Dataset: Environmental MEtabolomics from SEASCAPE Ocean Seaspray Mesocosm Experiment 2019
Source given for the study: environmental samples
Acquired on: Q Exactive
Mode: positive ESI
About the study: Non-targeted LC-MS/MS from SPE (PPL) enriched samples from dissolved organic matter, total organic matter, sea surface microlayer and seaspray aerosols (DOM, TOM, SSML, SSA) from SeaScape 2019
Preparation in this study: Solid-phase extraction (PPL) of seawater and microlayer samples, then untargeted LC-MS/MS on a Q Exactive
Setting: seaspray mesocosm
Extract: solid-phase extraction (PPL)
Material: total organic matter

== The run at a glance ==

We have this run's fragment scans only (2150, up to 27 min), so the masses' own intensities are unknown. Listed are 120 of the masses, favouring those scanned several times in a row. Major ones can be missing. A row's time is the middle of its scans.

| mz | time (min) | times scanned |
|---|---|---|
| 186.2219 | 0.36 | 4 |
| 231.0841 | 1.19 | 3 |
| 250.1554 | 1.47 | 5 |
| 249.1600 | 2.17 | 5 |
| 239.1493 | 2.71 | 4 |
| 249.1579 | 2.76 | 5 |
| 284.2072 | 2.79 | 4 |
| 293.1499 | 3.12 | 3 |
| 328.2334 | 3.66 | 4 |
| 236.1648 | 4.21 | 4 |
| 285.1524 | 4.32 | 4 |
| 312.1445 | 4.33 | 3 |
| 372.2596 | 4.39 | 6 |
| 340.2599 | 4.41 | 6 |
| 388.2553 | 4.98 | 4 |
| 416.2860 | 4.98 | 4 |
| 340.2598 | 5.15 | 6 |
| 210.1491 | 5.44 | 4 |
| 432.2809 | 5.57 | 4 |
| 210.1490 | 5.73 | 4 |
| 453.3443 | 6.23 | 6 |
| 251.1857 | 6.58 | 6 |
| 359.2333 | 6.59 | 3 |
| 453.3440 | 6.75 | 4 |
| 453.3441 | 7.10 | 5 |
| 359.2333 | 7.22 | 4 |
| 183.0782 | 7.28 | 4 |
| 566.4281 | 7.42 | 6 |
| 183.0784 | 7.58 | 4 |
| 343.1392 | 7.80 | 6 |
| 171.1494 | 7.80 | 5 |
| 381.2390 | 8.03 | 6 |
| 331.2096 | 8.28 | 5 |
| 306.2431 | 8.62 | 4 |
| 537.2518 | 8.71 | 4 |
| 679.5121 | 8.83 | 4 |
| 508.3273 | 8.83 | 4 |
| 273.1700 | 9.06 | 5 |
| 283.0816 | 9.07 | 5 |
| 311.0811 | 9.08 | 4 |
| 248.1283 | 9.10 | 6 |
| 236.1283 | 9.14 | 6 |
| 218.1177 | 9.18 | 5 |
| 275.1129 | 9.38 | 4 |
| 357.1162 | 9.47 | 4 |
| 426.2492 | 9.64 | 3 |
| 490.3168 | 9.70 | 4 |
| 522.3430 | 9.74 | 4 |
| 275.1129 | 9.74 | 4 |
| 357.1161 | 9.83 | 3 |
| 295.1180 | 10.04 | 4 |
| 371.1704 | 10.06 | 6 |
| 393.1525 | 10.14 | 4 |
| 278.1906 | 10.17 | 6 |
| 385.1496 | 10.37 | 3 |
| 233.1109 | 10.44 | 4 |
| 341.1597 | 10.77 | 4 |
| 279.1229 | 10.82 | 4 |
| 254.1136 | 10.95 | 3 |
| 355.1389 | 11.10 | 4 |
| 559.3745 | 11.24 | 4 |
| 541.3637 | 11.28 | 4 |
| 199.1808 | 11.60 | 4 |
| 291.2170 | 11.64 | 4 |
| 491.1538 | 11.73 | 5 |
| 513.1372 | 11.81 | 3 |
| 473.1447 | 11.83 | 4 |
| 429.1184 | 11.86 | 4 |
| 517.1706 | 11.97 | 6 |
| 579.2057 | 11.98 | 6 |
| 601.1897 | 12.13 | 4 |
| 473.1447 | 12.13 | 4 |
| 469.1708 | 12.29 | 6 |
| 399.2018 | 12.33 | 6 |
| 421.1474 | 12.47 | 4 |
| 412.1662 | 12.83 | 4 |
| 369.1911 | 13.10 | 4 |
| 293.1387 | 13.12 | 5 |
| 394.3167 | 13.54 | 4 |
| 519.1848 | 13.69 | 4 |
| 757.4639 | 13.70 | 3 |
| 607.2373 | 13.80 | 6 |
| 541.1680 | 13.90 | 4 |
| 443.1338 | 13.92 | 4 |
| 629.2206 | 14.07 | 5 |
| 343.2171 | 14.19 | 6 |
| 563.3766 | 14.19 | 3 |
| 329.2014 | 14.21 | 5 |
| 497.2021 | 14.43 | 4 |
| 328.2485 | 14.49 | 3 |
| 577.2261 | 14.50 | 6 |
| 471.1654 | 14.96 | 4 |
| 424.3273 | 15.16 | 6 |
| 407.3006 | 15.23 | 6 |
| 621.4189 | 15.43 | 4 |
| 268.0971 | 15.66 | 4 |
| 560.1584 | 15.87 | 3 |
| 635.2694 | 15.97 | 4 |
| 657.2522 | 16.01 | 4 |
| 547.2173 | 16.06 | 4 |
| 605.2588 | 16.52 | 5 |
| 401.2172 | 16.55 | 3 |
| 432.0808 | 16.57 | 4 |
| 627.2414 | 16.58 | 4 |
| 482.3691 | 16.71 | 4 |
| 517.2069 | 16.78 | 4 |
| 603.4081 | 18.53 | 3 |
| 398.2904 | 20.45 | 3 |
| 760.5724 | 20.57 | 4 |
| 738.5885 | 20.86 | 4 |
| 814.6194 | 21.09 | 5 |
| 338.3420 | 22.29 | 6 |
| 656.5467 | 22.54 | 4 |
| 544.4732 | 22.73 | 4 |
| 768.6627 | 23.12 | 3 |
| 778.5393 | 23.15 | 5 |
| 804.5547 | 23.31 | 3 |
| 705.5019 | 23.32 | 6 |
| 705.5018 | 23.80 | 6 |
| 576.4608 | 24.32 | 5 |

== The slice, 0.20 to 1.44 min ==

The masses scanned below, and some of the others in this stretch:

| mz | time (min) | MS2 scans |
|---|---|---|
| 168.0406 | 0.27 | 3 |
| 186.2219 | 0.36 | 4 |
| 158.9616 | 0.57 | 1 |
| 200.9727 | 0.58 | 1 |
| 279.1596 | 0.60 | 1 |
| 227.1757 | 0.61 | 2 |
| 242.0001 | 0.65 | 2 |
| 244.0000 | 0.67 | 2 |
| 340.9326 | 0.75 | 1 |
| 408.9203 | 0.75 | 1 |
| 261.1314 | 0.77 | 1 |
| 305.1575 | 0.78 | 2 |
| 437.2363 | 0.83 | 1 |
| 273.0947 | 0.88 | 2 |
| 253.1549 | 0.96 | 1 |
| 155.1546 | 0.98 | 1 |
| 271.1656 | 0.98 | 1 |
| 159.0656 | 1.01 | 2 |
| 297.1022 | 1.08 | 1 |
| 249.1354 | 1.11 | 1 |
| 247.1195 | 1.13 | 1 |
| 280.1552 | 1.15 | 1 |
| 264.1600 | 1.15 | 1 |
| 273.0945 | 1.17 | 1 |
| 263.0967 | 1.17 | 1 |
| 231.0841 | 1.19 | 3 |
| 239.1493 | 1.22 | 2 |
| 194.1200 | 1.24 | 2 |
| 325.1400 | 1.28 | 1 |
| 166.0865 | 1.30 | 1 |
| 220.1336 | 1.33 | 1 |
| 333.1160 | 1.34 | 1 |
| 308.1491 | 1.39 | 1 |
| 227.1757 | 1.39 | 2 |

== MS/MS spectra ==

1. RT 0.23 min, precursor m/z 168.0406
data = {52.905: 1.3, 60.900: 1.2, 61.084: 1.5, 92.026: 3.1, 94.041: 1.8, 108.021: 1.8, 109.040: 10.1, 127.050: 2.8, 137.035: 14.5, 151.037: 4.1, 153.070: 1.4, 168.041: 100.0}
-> Level 4: C6H5N3O3 | [M+H]+.
Assigned peaks: 109.040 C5H5N2O+ loss of CHNO2 | 151.037 C6H5N3O2+• | 168.041 C6H6N3O3+ precursor

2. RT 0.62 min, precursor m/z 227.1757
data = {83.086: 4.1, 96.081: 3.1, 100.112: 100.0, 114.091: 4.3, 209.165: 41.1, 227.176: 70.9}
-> Ion formula C12H23N2O2+; adduct and structure open. Confidence 1.00.
Assigned peaks: 83.086 C6H11+ | 100.112 C6H14N+ | 114.091 C6H12NO+ | 209.165 C12H21N2O+ loss of H2O | 227.176 C12H23N2O2+ precursor

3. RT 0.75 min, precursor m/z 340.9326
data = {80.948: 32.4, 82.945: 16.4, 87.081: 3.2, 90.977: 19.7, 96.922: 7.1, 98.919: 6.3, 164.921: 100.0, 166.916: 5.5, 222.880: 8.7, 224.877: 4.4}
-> Reads as inorganic or metal-containing ion. Confidence 0.80.

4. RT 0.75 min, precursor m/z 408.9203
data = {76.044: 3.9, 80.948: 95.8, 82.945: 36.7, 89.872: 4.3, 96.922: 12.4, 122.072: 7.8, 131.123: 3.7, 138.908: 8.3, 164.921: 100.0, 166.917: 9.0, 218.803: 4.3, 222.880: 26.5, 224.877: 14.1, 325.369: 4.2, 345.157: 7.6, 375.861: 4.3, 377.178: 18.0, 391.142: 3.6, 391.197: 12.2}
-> Reads as inorganic or metal-containing ion. Confidence 0.80.

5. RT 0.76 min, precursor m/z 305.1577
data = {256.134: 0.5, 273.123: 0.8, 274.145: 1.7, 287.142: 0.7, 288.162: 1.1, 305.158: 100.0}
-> Best ion formula, uncertain: C12H26NaO7+. Another ion of the same compound would help confirm this.

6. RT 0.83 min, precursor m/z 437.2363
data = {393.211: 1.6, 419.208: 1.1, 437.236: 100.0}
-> C18H38O10, seen as [M+Na]+; assigned to Nonaethylene glycol, OCCOCCOCCOCCOCCOCCOCCOCCOCCO. Confidence 1.00. Likely class: Organooxygen compounds.
Assigned peaks: 393.211 C16H34NaO9+ loss of C2H4O | 437.236 C18H38NaO10+ precursor
Ranked candidates for C18H38O10 [M+Na]+: Nonaethylene glycol, OCCOCCOCCOCCOCCOCCOCCOCCOCCO 100% | something else 0%

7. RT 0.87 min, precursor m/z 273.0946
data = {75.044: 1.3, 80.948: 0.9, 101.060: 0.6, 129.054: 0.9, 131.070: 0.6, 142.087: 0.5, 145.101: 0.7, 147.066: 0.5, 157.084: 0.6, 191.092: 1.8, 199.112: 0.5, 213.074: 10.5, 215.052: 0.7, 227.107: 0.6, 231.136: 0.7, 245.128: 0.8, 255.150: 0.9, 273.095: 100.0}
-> Ion C10H18NaO7+, likely [M+Na]+ of C10H18O7; structure open. Confidence 0.97.
Assigned peaks: 75.044 C3H7O2+ | 101.060 C5H9O2+ | 129.054 C6H9O3+ | 131.070 C6H11O3+ | 147.066 C6H11O4+ | 157.084 C6H14NaO3+ | 191.092 C8H15O5+ loss of C2H3NaO2 | 213.074 C8H14NaO5+ loss of C2H4O2 | 215.052 C7H12NaO6+ loss of C3H6O | 273.095 C10H18NaO7+ precursor

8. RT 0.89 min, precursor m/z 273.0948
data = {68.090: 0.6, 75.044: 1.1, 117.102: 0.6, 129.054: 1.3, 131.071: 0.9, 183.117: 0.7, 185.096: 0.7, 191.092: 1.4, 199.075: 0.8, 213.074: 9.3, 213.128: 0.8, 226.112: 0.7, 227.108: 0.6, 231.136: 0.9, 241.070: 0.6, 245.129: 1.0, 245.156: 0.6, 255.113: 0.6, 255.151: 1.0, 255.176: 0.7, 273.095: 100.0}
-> Ion C10H18NaO7+, likely [M+Na]+ of C10H18O7; structure open. Confidence 0.94.
Assigned peaks: 75.044 C3H7O2+ | 129.054 C6H9O3+ | 131.071 C6H11O3+ | 191.092 C8H15O5+ loss of C2H3NaO2 | 213.074 C8H14NaO5+ loss of C2H4O2 | 273.095 C10H18NaO7+ precursor

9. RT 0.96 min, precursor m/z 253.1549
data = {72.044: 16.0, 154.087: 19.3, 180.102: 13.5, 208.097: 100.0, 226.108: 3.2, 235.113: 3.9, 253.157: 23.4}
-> Ion C13H21N2O3+, likely [M+H]+ of C13H20N2O3; structure open. Confidence 0.74.
Assigned peaks: 72.044 C3H6NO+ | 154.087 C8H12NO2+ loss of C5H9NO | 180.102 C10H14NO2+ loss of C3H7NO | 208.097 C11H14NO3+ loss of C2H7N | 253.157 C13H21N2O3+ precursor
Ranked candidates for C13H20N2O3 [M+H]+: COc1ccc(OC(=O)N(C)C)c(CN(C)C)c1 6% | COc1ccc(CN(C)C)c(OC(=O)N(C)C)c1 4% | something else 90%

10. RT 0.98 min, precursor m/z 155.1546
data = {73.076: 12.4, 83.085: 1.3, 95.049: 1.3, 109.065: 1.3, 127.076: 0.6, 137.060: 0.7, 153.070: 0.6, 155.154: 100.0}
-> Ion C9H19N2+, likely [M+H]+ of C9H18N2; structure open. Confidence 0.76.
Assigned peaks: 73.076 C3H9N2+ loss of C6H10 | 83.085 C6H11+ loss of C3H8N2 | 155.154 C9H19N2+ precursor
Ranked candidates for C9H18N2 [M+H]+: N'-cyclohexyl-N,N-dimethylmethanimidamide, CN(C)C=NC1CCCCC1 7% | N'-cyclohexylpropanimidamide, CCC(N)=NC1CCCCC1 3% | something else 90%

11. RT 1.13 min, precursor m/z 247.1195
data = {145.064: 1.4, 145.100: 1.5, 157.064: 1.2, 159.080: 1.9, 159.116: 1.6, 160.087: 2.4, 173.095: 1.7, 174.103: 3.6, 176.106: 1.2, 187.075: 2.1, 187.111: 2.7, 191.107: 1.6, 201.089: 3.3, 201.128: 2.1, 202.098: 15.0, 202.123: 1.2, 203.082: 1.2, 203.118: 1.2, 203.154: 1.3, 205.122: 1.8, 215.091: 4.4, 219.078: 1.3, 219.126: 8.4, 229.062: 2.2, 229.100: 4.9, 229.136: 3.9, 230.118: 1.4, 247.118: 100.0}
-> Ion formula C12H15N4O2+; adduct and structure open. A better scan would help confirm this.

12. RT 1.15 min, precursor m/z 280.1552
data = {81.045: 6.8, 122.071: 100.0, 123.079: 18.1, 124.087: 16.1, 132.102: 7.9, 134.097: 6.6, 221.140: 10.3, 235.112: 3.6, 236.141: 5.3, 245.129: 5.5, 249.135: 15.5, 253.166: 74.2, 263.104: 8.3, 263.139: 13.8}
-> Best ion formula, uncertain: C15H22NO4+. A better scan would help confirm this.

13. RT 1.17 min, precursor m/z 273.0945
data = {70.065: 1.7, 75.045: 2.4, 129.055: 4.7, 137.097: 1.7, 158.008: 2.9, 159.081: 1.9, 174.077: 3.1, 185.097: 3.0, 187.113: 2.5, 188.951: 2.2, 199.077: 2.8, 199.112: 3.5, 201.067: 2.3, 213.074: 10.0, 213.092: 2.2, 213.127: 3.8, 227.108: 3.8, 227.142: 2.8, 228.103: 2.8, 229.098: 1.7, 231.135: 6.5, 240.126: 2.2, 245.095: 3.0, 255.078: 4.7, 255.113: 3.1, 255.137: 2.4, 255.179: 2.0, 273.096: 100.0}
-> Precursor loses C2H4O2 to 213.074. By mass alone: 75.045 C3H7O2+, 70.065 C4H8N+. Possible markers: 70.065 (proline immonium).

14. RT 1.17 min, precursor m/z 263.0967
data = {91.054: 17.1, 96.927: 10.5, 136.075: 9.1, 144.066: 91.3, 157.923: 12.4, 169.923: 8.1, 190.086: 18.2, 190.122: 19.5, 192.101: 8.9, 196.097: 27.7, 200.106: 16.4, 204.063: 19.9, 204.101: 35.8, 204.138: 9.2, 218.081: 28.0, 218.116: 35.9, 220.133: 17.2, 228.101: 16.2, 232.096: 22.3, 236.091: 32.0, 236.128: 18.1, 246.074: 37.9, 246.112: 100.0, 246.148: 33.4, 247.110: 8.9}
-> By mass alone: 136.075 C8H10NO+.

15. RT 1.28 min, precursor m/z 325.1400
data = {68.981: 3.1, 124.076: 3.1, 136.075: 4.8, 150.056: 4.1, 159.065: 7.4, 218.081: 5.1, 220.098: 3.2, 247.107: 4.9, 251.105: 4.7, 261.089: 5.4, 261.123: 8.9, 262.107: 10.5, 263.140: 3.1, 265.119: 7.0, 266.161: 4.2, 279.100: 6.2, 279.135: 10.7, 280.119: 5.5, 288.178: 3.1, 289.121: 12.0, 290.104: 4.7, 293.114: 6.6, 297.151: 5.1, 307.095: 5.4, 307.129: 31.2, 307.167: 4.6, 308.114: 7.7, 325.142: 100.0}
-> Precursor loses NH3 to 308.114, H2O to 307.129, CH2O2 to 279.135, CH2O2 + H2O to 261.123. By mass alone: 159.065 C7H11O4+, 136.075 C8H10NO+, 124.076 C7H10NO+. Possible markers: 136.075 (tyrosine immonium).

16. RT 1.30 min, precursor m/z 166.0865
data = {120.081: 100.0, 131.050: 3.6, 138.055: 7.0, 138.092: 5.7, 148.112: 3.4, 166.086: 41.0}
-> Ion formula C9H12NO2+; adduct and structure open. Confidence 1.00.
Assigned peaks: 120.081 C8H10N+ loss of CH2O2 | 138.055 C7H8NO2+ loss of C2H4 | 138.092 C8H12NO+ loss of CO | 166.086 C9H12NO2+ precursor

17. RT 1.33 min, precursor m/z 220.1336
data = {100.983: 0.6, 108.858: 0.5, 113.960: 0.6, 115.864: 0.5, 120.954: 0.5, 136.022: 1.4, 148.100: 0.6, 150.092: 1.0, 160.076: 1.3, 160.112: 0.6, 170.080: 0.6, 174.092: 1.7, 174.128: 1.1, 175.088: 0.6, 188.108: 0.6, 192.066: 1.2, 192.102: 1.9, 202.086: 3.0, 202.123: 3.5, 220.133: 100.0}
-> Ion formula C13H18NO2+; adduct and structure open. Confidence 0.96.
Assigned peaks: 150.092 C9H12NO+ loss of C4H6O | 160.076 C10H10NO+ loss of C3H8O | 160.112 C11H14N+ loss of C2H4O2 | 174.092 C11H12NO+ loss of C2H6O | 174.128 C12H16N+ loss of CH2O2 | 188.108 C12H14NO+ loss of CH4O | 192.102 C11H14NO2+ loss of C2H4 | 202.123 C13H16NO+ loss of H2O | 220.133 C13H18NO2+ precursor

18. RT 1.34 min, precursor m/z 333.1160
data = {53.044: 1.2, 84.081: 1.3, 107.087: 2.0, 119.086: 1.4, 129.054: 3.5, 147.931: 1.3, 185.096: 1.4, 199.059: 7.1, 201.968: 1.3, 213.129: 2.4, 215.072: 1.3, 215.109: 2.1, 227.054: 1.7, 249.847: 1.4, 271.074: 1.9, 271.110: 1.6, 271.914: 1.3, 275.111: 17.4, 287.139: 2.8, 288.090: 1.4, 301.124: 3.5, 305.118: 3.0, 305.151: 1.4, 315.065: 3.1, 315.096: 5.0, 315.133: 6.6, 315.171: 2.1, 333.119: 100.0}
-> By mass alone: 119.086 C9H11+, 84.081 C5H10N+.

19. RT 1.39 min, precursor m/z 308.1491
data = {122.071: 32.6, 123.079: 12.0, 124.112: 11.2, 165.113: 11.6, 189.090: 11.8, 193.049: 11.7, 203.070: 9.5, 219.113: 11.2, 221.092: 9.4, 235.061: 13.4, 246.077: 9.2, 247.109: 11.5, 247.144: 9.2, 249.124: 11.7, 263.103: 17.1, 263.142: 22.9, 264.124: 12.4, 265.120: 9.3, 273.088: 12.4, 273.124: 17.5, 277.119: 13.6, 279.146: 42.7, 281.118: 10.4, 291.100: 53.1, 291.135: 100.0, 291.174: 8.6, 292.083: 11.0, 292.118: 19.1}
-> Reads as metal adduct ion. A better scan would help confirm this. Confidence 0.69.

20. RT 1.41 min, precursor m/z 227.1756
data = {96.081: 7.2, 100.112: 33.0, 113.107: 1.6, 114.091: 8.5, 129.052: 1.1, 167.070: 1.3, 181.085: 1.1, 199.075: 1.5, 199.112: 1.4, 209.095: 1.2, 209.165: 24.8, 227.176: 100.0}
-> Ion formula C12H23N2O2+; adduct and structure open. Confidence 0.99.
Assigned peaks: 96.081 C6H10N+ | 100.112 C6H14N+ | 113.107 C6H13N2+ | 114.091 C6H12NO+ | 209.165 C12H21N2O+ loss of H2O | 227.176 C12H23N2O2+ precursor

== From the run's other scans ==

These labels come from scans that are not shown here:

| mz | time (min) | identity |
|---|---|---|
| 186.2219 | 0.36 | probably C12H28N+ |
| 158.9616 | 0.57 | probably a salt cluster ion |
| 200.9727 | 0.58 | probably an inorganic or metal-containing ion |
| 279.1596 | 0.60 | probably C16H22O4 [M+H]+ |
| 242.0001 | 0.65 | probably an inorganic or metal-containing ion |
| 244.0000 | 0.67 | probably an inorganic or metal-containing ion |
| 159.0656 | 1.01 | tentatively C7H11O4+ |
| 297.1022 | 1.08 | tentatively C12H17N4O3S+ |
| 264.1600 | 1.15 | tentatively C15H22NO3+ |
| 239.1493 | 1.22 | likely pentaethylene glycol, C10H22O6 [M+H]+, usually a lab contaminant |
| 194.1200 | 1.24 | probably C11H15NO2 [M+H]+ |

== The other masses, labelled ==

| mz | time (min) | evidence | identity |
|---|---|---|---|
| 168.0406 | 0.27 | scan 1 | probably C6H5N3O3 [M+H]+ |
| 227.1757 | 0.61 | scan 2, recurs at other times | C12H23N2O2+ (perhaps background, or a peak's tail) |
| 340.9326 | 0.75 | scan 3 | probably an inorganic or metal-containing ion |
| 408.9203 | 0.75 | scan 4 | probably an inorganic or metal-containing ion |
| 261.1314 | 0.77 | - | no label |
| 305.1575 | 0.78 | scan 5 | tentatively C12H26NaO7+ |
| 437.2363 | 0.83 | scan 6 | Nonaethylene glycol, C18H38O10 [M+Na]+, usually a lab contaminant |
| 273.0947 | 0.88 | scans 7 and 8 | probably C10H18O7 [M+Na]+ |
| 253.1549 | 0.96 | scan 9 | probably C13H20N2O3 [M+H]+ |
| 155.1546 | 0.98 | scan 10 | probably C9H18N2 [M+H]+ |
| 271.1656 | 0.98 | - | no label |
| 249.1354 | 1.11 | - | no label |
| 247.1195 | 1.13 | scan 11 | probably C12H15N4O2+ |
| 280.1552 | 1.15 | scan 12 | tentatively C15H22NO4+ |
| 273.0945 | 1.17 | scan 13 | no label |
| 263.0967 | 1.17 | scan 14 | no label |
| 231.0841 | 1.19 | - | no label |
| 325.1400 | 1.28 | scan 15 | no label |
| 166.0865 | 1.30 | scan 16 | C9H12NO2+ |
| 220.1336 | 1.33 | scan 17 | C13H18NO2+ |
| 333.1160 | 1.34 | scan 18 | no label |
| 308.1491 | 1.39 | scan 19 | probably a metal adduct ion |
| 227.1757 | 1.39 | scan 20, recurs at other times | C12H23N2O2+ (perhaps background, or a peak's tail) |